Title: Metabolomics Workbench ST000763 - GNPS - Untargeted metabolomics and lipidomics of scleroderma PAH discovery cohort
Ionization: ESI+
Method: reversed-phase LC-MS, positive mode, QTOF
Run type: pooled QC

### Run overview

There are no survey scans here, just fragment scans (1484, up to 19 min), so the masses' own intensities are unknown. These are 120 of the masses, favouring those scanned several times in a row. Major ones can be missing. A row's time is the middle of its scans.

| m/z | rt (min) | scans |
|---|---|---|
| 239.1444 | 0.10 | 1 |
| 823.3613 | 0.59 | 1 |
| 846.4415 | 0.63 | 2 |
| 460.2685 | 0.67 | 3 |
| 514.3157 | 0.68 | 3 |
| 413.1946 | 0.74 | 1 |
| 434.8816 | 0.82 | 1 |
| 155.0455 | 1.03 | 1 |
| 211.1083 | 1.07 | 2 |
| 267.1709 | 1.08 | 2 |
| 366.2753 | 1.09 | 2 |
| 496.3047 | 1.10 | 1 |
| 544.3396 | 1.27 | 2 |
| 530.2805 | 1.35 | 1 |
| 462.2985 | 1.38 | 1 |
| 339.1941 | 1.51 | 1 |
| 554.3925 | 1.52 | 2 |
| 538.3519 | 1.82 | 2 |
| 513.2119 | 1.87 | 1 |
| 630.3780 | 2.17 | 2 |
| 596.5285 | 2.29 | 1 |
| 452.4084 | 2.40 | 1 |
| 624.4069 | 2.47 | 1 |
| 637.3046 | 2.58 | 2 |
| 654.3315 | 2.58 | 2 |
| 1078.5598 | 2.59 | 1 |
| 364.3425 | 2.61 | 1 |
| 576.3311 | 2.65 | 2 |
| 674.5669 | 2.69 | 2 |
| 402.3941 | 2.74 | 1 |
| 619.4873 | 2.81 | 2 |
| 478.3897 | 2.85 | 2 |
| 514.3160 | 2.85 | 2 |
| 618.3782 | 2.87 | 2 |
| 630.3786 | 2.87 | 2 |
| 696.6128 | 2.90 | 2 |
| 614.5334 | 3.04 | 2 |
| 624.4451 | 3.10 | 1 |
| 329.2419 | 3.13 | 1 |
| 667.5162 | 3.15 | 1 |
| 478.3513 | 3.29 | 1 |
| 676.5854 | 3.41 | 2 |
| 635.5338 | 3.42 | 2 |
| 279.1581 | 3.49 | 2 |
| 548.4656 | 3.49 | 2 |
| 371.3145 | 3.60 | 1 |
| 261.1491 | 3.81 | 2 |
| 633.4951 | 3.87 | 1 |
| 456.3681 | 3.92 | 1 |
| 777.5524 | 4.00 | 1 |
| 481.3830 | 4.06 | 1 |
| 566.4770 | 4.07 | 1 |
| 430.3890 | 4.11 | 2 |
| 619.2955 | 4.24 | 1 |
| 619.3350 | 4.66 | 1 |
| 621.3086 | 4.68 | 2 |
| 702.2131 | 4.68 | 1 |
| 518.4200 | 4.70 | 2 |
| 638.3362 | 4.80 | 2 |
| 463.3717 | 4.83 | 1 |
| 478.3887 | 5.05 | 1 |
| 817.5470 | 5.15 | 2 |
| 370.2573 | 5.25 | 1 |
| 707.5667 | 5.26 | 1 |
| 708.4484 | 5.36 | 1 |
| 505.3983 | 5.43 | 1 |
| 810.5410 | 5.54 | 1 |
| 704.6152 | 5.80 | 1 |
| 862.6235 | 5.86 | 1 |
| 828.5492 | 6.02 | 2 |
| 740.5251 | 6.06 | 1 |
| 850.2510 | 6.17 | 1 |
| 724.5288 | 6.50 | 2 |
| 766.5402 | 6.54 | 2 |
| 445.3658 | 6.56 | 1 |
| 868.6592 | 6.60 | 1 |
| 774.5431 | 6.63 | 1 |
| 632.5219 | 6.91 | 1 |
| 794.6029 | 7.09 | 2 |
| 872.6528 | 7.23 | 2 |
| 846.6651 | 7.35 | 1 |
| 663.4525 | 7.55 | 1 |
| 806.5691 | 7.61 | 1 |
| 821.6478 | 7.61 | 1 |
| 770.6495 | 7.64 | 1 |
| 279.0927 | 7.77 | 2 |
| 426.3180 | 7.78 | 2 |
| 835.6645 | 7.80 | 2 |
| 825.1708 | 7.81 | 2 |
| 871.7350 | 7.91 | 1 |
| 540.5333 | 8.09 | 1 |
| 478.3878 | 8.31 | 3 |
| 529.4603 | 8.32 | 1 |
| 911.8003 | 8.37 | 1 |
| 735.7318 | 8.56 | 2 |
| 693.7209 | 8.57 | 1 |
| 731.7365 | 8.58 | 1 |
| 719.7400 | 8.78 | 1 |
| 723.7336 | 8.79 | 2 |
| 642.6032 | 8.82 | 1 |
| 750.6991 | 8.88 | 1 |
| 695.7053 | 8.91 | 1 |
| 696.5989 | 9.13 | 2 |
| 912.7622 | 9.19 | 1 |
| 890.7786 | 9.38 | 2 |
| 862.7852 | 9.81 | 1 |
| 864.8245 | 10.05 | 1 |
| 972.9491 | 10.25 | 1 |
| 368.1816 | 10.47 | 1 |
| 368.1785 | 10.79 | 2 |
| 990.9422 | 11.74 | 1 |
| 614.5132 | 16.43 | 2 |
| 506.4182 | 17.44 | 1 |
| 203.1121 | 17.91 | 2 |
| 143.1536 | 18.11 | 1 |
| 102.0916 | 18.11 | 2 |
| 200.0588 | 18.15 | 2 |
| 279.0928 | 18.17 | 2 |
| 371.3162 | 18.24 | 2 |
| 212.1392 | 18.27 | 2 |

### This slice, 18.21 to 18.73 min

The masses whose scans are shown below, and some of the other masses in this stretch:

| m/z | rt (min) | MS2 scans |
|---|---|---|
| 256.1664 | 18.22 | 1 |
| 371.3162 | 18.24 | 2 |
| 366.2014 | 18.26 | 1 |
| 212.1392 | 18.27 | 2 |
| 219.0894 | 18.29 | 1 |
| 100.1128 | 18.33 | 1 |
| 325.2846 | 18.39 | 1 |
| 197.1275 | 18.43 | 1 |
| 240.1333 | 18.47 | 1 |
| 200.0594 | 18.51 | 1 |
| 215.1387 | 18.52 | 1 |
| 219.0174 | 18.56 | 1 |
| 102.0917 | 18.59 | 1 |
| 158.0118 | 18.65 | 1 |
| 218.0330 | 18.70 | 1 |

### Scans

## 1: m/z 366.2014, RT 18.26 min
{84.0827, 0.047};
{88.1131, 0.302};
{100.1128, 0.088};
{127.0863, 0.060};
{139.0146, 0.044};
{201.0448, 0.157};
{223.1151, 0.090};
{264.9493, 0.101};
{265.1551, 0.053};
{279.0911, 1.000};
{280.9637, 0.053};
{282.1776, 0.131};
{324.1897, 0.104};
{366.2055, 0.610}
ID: Neutral losses: C2H2O to 324.1897. Fragments with one fitting formula: 100.1128 C6H14N+, 88.1131 C5H14N+.

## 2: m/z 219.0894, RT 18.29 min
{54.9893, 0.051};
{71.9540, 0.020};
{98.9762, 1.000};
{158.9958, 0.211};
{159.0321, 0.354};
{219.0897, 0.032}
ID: Reads as metal adduct ion. (p = 0.71)

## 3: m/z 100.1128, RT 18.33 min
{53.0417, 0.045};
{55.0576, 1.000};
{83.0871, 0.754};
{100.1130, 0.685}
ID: Ion formula C6H14N+; adduct and structure open.

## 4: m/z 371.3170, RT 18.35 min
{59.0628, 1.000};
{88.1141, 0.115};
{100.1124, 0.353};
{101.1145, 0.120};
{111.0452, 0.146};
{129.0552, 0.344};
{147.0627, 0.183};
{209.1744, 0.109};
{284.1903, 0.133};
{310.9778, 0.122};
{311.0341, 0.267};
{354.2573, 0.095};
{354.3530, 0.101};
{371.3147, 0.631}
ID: Ion formula C22H43O4+; adduct and structure open. A better scan would help confirm this.

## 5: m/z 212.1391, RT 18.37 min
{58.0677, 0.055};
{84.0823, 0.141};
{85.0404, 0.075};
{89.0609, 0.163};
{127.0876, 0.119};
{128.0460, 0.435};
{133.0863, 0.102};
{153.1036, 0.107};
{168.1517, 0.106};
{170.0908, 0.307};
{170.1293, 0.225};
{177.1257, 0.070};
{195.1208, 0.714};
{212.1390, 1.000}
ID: Neutral losses: C2H2O to 170.1293. Fragments with one fitting formula: 133.0863 C6H13O3+, 127.0876 C6H11N2O+, 89.0609 C4H9O2+, 85.0404 C3H5N2O+. Commonly read as 89.0609 (polyethylene glycol unit), though other structures fit.

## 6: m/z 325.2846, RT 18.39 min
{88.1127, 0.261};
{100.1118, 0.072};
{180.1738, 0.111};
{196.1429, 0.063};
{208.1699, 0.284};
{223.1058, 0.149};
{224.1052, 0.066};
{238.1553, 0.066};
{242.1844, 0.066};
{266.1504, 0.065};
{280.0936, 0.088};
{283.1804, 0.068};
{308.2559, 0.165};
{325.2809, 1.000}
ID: Fragments with one fitting formula: 100.1118 C6H14N+, 88.1127 C5H14N+.

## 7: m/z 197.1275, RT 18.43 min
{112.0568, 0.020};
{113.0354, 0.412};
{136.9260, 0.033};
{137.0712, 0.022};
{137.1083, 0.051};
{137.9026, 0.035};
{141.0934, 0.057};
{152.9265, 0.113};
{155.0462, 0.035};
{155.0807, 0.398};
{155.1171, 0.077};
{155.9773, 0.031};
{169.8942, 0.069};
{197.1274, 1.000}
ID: Likely formula C10H16N2O2 ([M+H]+, ion C10H17N2O2+). A better scan would help confirm this. (p = 0.80).
Annotated peaks: 113.0354 = C4H5N2O2+ loss of C6H12; 137.0712 = C7H9N2O+ loss of C3H8O; 137.1083 = C8H13N2+ loss of C2H4O2; 155.0807 = C7H11N2O2+ loss of C3H6; 155.1171 = C8H15N2O+ loss of C2H2O; 197.1274 = C10H17N2O2+ precursor

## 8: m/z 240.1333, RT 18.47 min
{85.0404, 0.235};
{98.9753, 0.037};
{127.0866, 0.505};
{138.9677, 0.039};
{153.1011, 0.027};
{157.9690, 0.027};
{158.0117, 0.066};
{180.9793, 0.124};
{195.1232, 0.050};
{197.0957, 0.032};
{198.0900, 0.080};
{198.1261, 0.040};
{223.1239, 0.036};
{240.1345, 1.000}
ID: Tentative formulas, best first: C11H18N3O3+, score 0.61. Top candidate: [M+H]+ of C11H17N3O3. Assuming C11H18N3O3+: fragments: 153.1011 C8H13N2O+, 127.0866 C6H11N2O+, 85.0404 C3H5N2O+.

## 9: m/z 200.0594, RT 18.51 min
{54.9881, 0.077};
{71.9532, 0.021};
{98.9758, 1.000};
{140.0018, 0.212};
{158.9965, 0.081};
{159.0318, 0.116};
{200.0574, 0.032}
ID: Reads as calcium adduct ion (CaC7H14NO3+). (p = 0.58)

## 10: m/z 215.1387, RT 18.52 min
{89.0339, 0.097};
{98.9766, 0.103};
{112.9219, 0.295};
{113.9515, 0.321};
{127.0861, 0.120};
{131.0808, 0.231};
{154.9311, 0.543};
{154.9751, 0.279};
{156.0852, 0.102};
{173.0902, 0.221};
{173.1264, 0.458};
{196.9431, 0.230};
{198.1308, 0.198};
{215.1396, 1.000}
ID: Fragments with one fitting formula: 131.0808 C5H11N2O2+.

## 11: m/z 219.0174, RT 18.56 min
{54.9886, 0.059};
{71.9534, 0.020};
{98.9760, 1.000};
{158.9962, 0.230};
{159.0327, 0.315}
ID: Reads as metal adduct ion. (p = 0.66)

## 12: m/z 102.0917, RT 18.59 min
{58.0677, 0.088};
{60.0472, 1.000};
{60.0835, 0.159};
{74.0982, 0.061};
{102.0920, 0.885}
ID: Ion formula probably C5H12NO+.

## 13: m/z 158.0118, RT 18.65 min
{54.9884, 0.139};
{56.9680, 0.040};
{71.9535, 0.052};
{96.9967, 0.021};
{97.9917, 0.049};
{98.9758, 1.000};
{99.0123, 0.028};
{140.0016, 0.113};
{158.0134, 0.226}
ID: Reads as inorganic or metal-containing ion. (p = 0.80)

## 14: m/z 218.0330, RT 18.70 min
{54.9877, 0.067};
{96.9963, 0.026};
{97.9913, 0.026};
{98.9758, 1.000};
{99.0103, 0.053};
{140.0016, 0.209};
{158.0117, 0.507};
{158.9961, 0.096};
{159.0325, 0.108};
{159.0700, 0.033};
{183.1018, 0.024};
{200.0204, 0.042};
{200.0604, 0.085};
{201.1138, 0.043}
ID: Reads as calcium adduct ion (CaC6H12NO5+). (p = 0.62)

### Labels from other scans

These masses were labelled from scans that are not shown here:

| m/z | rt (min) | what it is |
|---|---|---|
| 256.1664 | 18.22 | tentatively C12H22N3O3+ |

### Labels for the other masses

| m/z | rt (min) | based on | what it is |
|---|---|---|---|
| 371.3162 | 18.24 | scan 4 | probably C22H43O4+ |
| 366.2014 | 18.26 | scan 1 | not assigned |
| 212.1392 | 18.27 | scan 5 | not assigned |
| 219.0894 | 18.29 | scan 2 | probably a metal adduct ion |
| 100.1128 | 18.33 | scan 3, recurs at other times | probably C6H14N+ (perhaps background, or a peak's tail) |
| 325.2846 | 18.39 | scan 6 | not assigned |
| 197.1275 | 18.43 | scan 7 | probably C10H16N2O2 [M+H]+ |
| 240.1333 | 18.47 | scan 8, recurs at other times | not assigned (perhaps background, or a peak's tail) |
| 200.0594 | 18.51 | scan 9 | probably a calcium adduct ion |
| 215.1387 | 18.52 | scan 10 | not assigned |
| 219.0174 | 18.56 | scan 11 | probably a metal adduct ion |
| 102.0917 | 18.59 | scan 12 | tentatively C5H12NO+ |
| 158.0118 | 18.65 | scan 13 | probably an inorganic or metal-containing ion |
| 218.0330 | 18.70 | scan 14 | probably a calcium adduct ion |